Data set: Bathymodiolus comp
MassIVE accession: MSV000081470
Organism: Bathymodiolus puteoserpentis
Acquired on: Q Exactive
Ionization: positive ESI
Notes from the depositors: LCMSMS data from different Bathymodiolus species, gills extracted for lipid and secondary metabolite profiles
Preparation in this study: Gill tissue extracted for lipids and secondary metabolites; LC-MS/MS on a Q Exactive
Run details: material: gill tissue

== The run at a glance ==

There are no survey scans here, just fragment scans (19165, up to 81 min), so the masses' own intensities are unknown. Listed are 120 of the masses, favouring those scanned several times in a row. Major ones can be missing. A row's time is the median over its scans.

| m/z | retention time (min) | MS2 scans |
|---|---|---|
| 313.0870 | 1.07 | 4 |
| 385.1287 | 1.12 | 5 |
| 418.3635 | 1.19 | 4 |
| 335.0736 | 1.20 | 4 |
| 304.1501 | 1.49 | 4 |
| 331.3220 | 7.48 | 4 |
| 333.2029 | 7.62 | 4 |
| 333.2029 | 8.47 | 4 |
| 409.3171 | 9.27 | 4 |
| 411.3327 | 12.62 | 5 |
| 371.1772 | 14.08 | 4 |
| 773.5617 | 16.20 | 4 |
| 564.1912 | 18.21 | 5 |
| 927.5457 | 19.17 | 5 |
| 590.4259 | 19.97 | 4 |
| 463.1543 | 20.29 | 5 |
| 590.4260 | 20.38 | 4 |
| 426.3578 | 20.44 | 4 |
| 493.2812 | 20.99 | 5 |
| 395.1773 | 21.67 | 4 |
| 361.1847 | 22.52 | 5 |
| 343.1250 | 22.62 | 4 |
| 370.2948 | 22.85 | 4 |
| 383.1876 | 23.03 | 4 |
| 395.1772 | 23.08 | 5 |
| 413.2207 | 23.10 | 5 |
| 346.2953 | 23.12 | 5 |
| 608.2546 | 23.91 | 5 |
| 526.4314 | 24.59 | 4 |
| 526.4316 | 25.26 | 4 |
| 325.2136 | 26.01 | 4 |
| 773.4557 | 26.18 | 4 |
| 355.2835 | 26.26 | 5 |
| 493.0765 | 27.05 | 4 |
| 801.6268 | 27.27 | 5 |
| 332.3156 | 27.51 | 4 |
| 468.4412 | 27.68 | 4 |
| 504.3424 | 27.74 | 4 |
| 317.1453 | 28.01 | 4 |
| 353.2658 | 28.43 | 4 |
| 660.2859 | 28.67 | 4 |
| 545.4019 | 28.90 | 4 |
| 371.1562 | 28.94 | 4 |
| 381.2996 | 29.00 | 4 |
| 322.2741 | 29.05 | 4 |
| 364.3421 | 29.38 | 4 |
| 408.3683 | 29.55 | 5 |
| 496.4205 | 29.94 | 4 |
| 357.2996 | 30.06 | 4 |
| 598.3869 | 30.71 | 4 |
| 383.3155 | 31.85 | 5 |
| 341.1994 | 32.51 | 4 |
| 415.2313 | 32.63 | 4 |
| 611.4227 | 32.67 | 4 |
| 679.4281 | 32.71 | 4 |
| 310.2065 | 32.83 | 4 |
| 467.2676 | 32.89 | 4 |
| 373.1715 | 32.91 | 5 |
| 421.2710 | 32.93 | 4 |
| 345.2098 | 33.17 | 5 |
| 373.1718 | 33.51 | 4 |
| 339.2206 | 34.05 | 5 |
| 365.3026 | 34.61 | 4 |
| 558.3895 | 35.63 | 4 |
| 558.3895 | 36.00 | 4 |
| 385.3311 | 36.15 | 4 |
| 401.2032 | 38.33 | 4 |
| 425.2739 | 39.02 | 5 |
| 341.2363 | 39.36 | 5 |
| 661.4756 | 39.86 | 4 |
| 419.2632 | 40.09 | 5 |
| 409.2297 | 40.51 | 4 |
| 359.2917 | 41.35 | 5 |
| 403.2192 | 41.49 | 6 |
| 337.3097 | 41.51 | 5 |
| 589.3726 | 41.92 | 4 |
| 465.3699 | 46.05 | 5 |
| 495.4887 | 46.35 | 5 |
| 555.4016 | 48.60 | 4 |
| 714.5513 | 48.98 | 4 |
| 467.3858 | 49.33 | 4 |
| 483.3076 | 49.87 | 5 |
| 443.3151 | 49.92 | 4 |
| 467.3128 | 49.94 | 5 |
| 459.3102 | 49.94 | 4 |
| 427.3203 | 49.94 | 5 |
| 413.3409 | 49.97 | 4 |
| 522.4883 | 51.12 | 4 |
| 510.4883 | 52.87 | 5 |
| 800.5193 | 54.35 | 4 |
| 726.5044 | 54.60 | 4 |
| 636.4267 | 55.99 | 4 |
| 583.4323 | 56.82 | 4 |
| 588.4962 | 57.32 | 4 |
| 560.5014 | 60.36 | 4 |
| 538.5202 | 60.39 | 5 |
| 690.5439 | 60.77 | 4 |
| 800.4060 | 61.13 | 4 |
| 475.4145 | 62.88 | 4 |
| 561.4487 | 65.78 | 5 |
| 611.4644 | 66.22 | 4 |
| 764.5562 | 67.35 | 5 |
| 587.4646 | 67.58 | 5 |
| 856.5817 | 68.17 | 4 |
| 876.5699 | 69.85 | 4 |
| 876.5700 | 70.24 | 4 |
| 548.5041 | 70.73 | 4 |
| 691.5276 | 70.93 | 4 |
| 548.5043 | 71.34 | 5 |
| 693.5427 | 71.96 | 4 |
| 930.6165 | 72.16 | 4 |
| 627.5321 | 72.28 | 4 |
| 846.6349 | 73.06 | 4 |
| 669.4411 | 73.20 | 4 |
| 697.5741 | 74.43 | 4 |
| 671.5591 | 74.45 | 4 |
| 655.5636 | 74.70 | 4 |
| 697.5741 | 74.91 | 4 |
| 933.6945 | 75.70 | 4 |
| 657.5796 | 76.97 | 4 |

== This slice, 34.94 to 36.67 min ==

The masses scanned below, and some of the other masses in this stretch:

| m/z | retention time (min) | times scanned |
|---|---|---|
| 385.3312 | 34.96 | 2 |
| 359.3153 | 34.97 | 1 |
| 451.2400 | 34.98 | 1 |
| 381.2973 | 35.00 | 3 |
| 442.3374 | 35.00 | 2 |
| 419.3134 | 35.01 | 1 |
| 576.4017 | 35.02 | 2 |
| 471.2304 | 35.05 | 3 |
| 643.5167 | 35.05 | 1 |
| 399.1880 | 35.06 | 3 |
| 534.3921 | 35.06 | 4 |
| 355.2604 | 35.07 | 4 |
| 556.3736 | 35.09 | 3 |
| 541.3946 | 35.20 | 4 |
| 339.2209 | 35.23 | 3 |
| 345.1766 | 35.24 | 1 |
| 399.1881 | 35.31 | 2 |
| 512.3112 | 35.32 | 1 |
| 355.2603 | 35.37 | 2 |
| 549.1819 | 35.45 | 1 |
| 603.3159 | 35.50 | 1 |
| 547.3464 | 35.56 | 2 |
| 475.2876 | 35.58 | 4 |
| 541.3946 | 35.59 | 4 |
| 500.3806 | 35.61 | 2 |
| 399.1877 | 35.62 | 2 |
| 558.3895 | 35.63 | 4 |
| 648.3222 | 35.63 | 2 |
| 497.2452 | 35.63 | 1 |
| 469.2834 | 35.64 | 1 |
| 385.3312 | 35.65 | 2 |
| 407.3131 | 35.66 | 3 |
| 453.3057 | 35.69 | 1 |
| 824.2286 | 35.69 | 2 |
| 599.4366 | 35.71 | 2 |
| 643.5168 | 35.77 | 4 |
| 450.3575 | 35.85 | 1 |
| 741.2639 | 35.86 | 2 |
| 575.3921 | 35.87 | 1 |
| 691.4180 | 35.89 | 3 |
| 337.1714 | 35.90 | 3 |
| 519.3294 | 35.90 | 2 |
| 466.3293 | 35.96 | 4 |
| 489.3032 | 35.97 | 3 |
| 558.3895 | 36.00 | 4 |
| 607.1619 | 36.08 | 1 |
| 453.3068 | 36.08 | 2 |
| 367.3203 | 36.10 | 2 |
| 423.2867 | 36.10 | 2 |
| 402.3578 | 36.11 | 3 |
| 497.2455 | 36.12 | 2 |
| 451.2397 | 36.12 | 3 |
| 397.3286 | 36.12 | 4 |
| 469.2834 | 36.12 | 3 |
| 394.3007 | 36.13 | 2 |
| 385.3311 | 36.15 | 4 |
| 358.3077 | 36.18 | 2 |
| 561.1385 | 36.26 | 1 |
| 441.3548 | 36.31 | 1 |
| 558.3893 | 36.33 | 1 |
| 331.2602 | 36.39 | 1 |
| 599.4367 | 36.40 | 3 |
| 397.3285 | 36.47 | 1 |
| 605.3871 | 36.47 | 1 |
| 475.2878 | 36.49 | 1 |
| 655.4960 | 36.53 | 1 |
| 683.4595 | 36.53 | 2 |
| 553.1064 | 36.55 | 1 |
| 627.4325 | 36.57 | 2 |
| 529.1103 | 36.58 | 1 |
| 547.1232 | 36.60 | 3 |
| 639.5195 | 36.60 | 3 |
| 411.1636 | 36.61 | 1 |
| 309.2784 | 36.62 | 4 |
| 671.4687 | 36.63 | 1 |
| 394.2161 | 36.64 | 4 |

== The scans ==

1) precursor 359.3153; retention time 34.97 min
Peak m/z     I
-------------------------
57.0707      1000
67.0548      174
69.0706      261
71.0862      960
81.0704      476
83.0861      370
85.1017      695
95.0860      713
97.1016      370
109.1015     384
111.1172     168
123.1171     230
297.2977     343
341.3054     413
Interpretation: MG 18:0, C21H42O4, [M+H]+ (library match). Compound class: monoacylglycerol.
Assigned peaks:
57.0707 C4H9+
67.0548 C5H7+
69.0706 C5H9+
71.0862 C5H11+
81.0704 C6H9+
83.0861 C6H11+
85.1017 C6H13+
95.0860 C7H11+
97.1016 C7H13+
109.1015 C8H13+
111.1172 C8H15+
123.1171 C9H15+
341.3054 C21H41O3+ (loss of H2O)

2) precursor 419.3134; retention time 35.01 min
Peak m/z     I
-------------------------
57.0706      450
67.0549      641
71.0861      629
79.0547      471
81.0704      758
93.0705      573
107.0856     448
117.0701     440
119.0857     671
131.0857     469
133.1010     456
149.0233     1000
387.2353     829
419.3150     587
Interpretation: C24H44NaO4+; most likely C24H44O4 as [M+Na]+. No structure assigned. Confidence 0.76.
Assigned peaks:
57.0706 C4H9+
67.0549 C5H7+
71.0861 C5H11+
79.0547 C6H7+
81.0704 C6H9+
93.0705 C7H9+
107.0856 C8H11+
117.0701 C9H9+
119.0857 C9H11+
131.0857 C10H11+
133.1010 C10H13+
419.3150 precursor

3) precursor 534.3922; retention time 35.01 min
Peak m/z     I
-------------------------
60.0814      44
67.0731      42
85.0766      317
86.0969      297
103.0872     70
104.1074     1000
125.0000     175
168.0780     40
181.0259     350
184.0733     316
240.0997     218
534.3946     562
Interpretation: A weak lead: LPC O-20:2, C28H56NO6P, [M+H]+. Confidence 0.64.
Assigned peaks:
60.0814 C3H10N+
86.0969 C5H12N+
104.1074 C5H14NO+
125.0000 C2H6O4P+
168.0780 C5H15NO3P+
181.0259 C5H10O5P+
184.0733 C5H15NO4P+
240.0997 C8H19NO5P+
534.3946 precursor

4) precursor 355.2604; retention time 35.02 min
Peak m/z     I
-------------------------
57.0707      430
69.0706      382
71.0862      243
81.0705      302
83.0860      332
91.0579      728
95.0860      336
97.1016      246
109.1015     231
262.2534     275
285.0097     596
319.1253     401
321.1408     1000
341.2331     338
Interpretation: By mass alone: 109.1015 C8H13+, 97.1016 C7H13+, 95.0860 C7H11+, 83.0860 C6H11+, 81.0705 C6H9+, 71.0862 C5H11+, 69.0706 C5H9+. No confident formula. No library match.

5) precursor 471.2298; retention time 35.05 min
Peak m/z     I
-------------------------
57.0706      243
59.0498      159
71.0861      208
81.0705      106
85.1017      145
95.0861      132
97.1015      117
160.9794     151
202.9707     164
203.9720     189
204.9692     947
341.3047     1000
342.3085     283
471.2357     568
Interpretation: By mass alone: 97.1015 C7H13+, 95.0861 C7H11+, 85.1017 C6H13+, 81.0705 C6H9+, 71.0861 C5H11+, 59.0498 C3H7O+. No confident formula. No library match.

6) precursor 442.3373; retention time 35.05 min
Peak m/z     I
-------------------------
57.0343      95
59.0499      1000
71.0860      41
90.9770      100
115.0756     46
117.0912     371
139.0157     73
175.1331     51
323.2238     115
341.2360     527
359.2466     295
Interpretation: Likely PPG (7), CC(O)COC(C)COC(C)COC(C)COC(C)COC(C)COC(C)CO or a close isomer (C21H44O8, [M+NH4]+). Confidence 0.88.
Assigned peaks:
57.0343 C3H5O+
59.0499 C3H7O+
71.0860 C5H11+
115.0756 C6H11O2+
117.0912 C6H13O2+
175.1331 C9H19O3+
Possible structures for C21H44O8 [M+NH4]+ (probability):
32% PPG (7), CC(O)COC(C)COC(C)COC(C)COC(C)COC(C)COC(C)CO
6% CC(O)COCC(C)OCC(C)OCC(C)OCC(C)OCC(C)OCC(C)O
62% other

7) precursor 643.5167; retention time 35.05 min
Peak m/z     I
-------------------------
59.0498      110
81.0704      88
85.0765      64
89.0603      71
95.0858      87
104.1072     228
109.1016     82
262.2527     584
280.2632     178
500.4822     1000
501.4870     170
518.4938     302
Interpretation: The ion is C36H72N2O5P+.

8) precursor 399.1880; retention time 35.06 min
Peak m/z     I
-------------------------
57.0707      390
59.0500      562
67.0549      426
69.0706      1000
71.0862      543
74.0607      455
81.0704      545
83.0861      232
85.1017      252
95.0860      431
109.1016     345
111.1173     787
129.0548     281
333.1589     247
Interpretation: By mass alone: 129.0548 C6H9O3+, 111.1173 C8H15+, 109.1016 C8H13+, 95.0860 C7H11+, 85.1017 C6H13+, 83.0861 C6H11+, 81.0704 C6H9+, 74.0607 C3H8NO+, 71.0862 C5H11+, 69.0706 C5H9+, 67.0549 C5H7+. No confident formula. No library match.

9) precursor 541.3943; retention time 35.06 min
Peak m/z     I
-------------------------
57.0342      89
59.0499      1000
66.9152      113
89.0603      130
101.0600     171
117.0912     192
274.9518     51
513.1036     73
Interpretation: Likely PPG (9), CC(O)COC(C)COC(C)COC(C)COC(C)COC(C)COC(C)COC(C)COC(C)CO or a close isomer (C27H56O10, [M+H]+). Confidence 0.75. Class: Organooxygen compounds.
Assigned peaks:
57.0342 C3H5O+
59.0499 C3H7O+
89.0603 C4H9O2+
101.0600 C5H9O2+
117.0912 C6H13O2+
Possible structures for C27H56O10 [M+H]+ (probability):
36% PPG (9), CC(O)COC(C)COC(C)COC(C)COC(C)COC(C)COC(C)COC(C)COC(C)CO
64% other

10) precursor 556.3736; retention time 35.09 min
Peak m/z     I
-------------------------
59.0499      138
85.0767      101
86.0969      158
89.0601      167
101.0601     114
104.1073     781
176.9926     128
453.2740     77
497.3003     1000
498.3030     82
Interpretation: Appears at about the same time as scan 3, and the two masses fit one molecule, C28H56NO6P, as [M+H]+ there and [M+Na]+ here. Probably LPC O-20:2, C28H56NO6P, as [M+Na]+. Confidence 0.80.
Assigned peaks:
59.0499 C3H7O+
86.0969 C5H12N+
101.0601 C5H9O2+
104.1073 C5H14NO+
176.9926 C3H7NaO5P+
453.2740 C23H43NaO5P+ (loss of C5H13NO)
497.3003 C25H47NaO6P+ (loss of C3H9N)

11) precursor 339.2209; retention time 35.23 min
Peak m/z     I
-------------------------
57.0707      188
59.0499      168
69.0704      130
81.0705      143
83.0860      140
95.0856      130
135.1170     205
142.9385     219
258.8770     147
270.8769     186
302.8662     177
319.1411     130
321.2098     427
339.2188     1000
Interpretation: By mass alone: 135.1170 C10H15+, 95.0856 C7H11+, 83.0860 C6H11+, 81.0705 C6H9+, 69.0704 C5H9+. No confident formula. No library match.

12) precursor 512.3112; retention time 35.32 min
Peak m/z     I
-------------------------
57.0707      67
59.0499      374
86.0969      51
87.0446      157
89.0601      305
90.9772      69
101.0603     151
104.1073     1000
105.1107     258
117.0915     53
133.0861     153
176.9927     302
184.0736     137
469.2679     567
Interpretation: C25H48NNaO6P+; most likely C25H48NO6P as [M+Na]+. No structure assigned. Confidence 0.96.
Assigned peaks:
57.0707 C4H9+
59.0499 C3H7O+
86.0969 C5H12N+
87.0446 C4H7O2+
101.0603 C5H9O2+
104.1073 C5H14NO+
117.0915 C6H13O2+
176.9927 C3H7NaO5P+
Possible structures for C25H48NO6P [M+Na]+ (probability):
57% CCCCCCCCC=CCCCCCCCCC#COCC(O)COP(=O)(O)OCCN
43% other

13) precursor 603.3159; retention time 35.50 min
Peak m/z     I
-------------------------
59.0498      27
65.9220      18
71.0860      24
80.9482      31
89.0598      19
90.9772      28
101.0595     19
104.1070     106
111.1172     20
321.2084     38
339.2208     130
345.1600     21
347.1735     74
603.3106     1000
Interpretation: By mass alone: 111.1172 C8H15+, 104.1070 C5H14NO+, 101.0595 C5H9O2+, 89.0598 C4H9O2+, 71.0860 C5H11+, 59.0498 C3H7O+. No confident formula. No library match.

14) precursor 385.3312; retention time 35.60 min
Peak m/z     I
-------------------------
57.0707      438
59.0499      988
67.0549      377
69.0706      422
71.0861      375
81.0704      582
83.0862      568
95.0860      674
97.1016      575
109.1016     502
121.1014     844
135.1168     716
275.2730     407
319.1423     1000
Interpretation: The ion is C23H45O4+. Confidence 1.00.
Assigned peaks:
57.0707 C4H9+
59.0499 C3H7O+
67.0549 C5H7+
69.0706 C5H9+
71.0861 C5H11+
81.0704 C6H9+
83.0862 C6H11+
95.0860 C7H11+
97.1016 C7H13+
109.1016 C8H13+
121.1014 C9H13+
135.1168 C10H15+

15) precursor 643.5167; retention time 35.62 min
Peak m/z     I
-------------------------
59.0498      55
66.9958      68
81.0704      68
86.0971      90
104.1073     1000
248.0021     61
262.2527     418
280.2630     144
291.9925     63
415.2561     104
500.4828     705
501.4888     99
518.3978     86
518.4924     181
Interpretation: Tentatively CCCCCCCCCC=CCCC=CC(O)C(COP(=O)(O)CCN)NC(=O)CCCCCCCCCCCCCCC or a related isomer (C36H71N2O5P, [M+H]+). Confidence 0.51.
Assigned peaks:
59.0498 C3H7O+
81.0704 C6H9+
86.0971 C5H12N+
104.1073 C5H14NO+
262.2527 C18H32N+
500.4828 C34H62NO+
518.3978 C28H57NO5P+ (loss of C8H15N)
Possible structures for C36H71N2O5P [M+H]+ (probability):
35% CCCCCCCCCC=CCCC=CC(O)C(COP(=O)(O)CCN)NC(=O)CCCCCCCCCCCCCCC
65% other

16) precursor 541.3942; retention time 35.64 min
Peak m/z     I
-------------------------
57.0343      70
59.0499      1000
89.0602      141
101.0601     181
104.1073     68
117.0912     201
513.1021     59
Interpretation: [M+H]+ of C27H56O10; best candidate, uncertain: PPG (9), CC(O)COC(C)COC(C)COC(C)COC(C)COC(C)COC(C)COC(C)COC(C)CO. Confidence 0.61.
Assigned peaks:
57.0343 C3H5O+
59.0499 C3H7O+
89.0602 C4H9O2+
101.0601 C5H9O2+
117.0912 C6H13O2+
Possible structures for C27H56O10 [M+H]+ (probability):
61% PPG (9), CC(O)COC(C)COC(C)COC(C)COC(C)COC(C)COC(C)COC(C)COC(C)CO
39% other

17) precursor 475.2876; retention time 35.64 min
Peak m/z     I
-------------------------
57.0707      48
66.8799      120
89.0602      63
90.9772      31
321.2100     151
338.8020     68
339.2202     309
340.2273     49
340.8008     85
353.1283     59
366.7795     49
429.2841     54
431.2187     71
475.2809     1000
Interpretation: Losses from the precursor: CH2O2 to 429.2841. By mass alone: 89.0602 C4H9O2+. No confident formula. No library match.

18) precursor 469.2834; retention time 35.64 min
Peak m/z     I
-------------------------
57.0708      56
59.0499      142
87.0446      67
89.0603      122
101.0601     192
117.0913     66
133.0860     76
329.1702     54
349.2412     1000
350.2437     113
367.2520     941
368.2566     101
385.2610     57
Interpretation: By mass alone: 133.0860 C6H13O3+, 117.0913 C6H13O2+, 101.0601 C5H9O2+, 89.0603 C4H9O2+, 87.0446 C4H7O2+. No confident formula. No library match.

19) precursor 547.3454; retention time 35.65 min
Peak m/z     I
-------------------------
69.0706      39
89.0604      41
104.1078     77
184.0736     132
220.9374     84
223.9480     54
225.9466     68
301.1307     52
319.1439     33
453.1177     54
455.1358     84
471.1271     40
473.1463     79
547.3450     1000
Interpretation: By mass alone: 104.1078 C5H14NO+, 89.0604 C4H9O2+, 69.0706 C5H9+. No confident formula. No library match.

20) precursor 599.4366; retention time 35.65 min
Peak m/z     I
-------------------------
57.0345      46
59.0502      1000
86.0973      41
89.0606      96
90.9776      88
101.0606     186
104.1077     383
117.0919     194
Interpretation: Tentatively CC(O)COC(C)COC(C)COC(C)COC(C)COCC(C)OCC(C)OCC(C)OCC(C)OCC(C)O or a related isomer (C30H62O11, [M+H]+). Confidence 0.51. Class: Organooxygen compounds.
Assigned peaks:
57.0345 C3H5O+
59.0502 C3H7O+
89.0606 C4H9O2+
101.0606 C5H9O2+
117.0919 C6H13O2+

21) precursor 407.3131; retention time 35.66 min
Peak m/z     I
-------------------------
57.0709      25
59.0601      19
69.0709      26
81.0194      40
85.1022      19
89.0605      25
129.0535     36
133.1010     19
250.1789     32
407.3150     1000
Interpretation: Probably MG 20:1, C23H44O4, as [M+Na]+. Another ion of the same compound would help confirm this. Confidence 0.90.
Assigned peaks:
57.0709 C4H9+
69.0709 C5H9+
85.1022 C6H13+
129.0535 C4H10NaO3+
133.1010 C10H13+
407.3150 precursor

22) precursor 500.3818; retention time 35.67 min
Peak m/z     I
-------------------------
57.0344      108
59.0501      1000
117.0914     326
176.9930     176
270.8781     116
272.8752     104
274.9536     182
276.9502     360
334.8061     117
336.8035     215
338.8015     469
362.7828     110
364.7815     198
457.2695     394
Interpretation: [M+NH4]+ of C24H50O9, probably PPG (8), CC(O)COC(C)COC(C)COC(C)COC(C)COC(C)COC(C)COC(C)CO. Some main peaks are unassigned, so the spectrum may be mixed.

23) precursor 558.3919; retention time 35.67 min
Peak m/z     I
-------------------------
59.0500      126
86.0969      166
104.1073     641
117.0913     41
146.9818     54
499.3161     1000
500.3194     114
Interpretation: C28H58NNaO6P+; most likely C28H58NO6P as [M+Na]+. No structure assigned. Confidence 0.97. Class: Glycerophospholipids.
Assigned peaks:
59.0500 C3H7O+
86.0969 C5H12N+
104.1073 C5H14NO+
117.0913 C6H13O2+
146.9818 C2H5NaO4P+
499.3161 C25H49NaO6P+ (loss of C3H9N)
Possible structures for C28H58NO6P [M+Na]+ (probability):
18% CCCCCCCCCCCCCCCCCCOCC(CP(=O)([O-])OCC[N+](C)(C)C)OC(C)=O
13% 1-octadecyl-2-(1E-ethenyl)-glycero-3-phosphocholine, C=COC(COCCCCCCCCCCCCCCCCCC)COP(=O)([O-])OCC[N+](C)(C)C
5% CCCCCCC=CCCCCCCCCCCCOCC(COP(=O)([O-])OCC[N+](C)(C)C)OC
64% other

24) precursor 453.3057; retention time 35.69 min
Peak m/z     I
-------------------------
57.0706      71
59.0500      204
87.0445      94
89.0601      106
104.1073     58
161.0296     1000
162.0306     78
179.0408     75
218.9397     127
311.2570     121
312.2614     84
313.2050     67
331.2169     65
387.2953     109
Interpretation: By mass alone: 104.1073 C5H14NO+, 89.0601 C4H9O2+, 87.0445 C4H7O2+. No confident formula. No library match.

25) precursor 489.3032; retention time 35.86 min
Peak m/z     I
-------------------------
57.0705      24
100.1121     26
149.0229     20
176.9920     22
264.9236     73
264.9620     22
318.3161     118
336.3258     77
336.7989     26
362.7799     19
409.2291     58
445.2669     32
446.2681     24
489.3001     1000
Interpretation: By mass alone: 100.1121 C6H14N+, 57.0705 C4H9+. No confident formula. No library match.

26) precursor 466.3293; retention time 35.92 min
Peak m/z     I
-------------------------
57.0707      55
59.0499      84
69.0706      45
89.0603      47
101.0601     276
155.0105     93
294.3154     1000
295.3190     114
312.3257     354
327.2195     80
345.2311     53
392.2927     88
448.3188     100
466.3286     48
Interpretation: The ion is C23H49NO6P+.

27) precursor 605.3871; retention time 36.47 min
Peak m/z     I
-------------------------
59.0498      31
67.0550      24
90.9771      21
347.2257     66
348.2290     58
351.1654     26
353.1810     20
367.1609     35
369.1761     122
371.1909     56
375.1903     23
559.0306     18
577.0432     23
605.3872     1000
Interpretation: By mass alone: 59.0498 C3H7O+. No confident formula. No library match.

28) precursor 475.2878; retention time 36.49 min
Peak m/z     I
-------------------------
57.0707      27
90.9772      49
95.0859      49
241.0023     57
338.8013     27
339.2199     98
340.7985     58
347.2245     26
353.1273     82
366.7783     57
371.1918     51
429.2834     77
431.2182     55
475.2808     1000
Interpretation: Losses from the precursor: CH2O2 to 429.2834. By mass alone: 95.0859 C7H11+. No confident formula. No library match.

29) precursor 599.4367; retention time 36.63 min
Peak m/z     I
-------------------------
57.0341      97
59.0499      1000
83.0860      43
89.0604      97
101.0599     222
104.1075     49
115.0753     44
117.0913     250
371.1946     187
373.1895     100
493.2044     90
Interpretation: Tentatively CC(O)COC(C)COC(C)COC(C)COC(C)COCC(C)OCC(C)OCC(C)OCC(C)OCC(C)O or a related isomer (C30H62O11, [M+H]+). Confidence 0.52. Class: Organooxygen compounds.
Assigned peaks:
57.0341 C3H5O+
59.0499 C3H7O+
83.0860 C6H11+
89.0604 C4H9O2+
101.0599 C5H9O2+
115.0753 C6H11O2+
117.0913 C6H13O2+

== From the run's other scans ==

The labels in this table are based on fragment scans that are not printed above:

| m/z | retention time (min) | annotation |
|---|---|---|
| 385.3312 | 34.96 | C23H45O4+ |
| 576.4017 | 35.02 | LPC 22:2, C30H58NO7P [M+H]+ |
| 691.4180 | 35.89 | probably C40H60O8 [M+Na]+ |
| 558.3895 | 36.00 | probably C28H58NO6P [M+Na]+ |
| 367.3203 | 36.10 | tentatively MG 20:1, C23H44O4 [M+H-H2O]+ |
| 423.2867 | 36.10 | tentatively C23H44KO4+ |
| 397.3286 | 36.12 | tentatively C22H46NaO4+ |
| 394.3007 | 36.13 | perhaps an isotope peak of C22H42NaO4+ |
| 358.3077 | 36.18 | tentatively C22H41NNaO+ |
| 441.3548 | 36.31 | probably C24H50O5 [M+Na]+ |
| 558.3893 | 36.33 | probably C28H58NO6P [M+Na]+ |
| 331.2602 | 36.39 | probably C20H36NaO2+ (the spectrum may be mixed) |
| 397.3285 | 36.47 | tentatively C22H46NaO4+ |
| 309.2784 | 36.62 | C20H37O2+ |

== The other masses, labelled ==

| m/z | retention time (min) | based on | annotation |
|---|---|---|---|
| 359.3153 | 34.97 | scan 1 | putatively MG 18:0, C21H42O4 [M+H]+ |
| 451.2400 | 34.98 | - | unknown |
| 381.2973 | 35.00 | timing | probably [M+Na]+ of the molecule that gives 359.3153 (putatively MG 18:0) |
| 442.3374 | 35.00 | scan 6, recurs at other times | likely PPG (7) or an isomer, C21H44O8 [M+NH4]+, usually a lab contaminant (perhaps background, or a peak's tail) |
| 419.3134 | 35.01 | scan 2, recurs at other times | probably C24H44O4 [M+Na]+ (perhaps background, or a peak's tail) |
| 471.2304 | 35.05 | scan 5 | unknown |
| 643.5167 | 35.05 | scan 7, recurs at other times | probably C36H72N2O5P+ (perhaps background, or a peak's tail) |
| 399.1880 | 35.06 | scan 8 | unknown |
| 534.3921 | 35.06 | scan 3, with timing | probably [M+H]+ of the molecule that gives 556.3736 (likely LPC O-20:2) |
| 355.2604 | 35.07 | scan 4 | unknown |
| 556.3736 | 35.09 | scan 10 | likely LPC O-20:2, C28H56NO6P [M+Na]+ |
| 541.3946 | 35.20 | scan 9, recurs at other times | likely PPG (9) or an isomer, C27H56O10 [M+H]+, usually a lab contaminant (perhaps background, or a peak's tail) |
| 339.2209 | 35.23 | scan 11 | unknown |
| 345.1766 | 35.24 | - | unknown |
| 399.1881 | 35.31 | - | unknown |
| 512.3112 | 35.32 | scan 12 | probably C25H48NO6P [M+Na]+ |
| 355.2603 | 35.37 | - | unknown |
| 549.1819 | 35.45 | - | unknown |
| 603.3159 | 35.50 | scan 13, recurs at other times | unknown (perhaps background, or a peak's tail) |
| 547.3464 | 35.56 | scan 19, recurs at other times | unknown (perhaps background, or a peak's tail) |
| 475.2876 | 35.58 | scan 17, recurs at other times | unknown (perhaps background, or a peak's tail) |
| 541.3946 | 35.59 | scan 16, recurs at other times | tentatively PPG (9), C27H56O10 [M+H]+, usually a lab contaminant (perhaps background, or a peak's tail) |
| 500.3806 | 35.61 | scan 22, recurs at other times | likely PPG (8), C24H50O9 [M+NH4]+ (the spectrum may be mixed), usually a lab contaminant (perhaps background, or a peak's tail) |
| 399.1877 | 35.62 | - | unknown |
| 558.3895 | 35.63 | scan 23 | probably C28H58NO6P [M+Na]+ |
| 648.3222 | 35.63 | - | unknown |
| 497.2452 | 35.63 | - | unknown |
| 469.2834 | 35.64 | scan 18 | unknown |
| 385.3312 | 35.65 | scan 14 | C23H45O4+ |
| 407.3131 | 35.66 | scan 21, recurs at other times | likely MG 20:1, C23H44O4 [M+Na]+ (perhaps background, or a peak's tail) |
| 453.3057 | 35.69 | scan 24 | unknown |
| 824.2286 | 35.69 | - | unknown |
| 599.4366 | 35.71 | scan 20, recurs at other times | tentatively CC(O)COC(C)COC(C)COC(C)COC(C)COCC(C)OCC(C)OCC(C)OCC(C)OCC(C)O or an isomer, C30H62O11 [M+H]+, usually a lab contaminant (perhaps background, or a peak's tail) |
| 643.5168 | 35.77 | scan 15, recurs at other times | tentatively CCCCCCCCCC=CCCC=CC(O)C(COP(=O)(O)CCN)NC(=O)CCCCCCCCCCCCCCC or an isomer, C36H71N2O5P [M+H]+ (perhaps background, or a peak's tail) |
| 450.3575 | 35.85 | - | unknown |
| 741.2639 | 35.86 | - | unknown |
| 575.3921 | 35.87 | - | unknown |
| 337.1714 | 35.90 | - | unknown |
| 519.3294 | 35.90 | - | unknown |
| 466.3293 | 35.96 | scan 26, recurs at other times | probably C23H49NO6P+ (perhaps background, or a peak's tail) |
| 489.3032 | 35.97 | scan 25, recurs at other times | unknown (perhaps background, or a peak's tail) |
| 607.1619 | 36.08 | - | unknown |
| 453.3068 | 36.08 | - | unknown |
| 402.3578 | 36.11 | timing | probably [M+NH4]+ of the molecule that gives 367.3203 (tentatively MG 20:1) |
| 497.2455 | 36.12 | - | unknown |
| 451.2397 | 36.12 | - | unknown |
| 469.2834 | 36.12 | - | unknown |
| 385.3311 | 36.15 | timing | probably [M+H]+ of the molecule that gives 367.3203 (tentatively MG 20:1) |
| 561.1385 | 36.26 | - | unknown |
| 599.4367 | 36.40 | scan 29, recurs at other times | tentatively CC(O)COC(C)COC(C)COC(C)COC(C)COCC(C)OCC(C)OCC(C)OCC(C)OCC(C)O or an isomer, C30H62O11 [M+H]+, usually a lab contaminant (perhaps background, or a peak's tail) |
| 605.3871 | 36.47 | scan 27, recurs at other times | unknown (perhaps background, or a peak's tail) |
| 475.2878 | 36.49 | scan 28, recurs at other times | unknown (perhaps background, or a peak's tail) |
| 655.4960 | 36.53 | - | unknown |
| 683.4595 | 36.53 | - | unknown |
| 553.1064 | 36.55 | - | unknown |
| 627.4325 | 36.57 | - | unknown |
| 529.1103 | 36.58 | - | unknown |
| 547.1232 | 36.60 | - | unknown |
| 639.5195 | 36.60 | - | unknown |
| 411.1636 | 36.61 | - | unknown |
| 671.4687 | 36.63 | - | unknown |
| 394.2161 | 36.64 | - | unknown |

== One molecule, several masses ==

- At 34.97 min, 2 masses probably come from one molecule, putatively MG 18:0 (C21H42O4): 359.3153 [M+H]+ and 381.2973 [M+Na]+.
- At 35.09 min, 2 masses probably come from one molecule, likely LPC O-20:2 (C28H56NO6P): 556.3736 [M+Na]+ and 534.3921 [M+H]+.
- At 36.10 min, 3 masses probably come from one molecule, tentatively MG 20:1 (C23H44O4): 367.3203 [M+H-H2O]+, 385.3311 [M+H]+ and 402.3578 [M+NH4]+.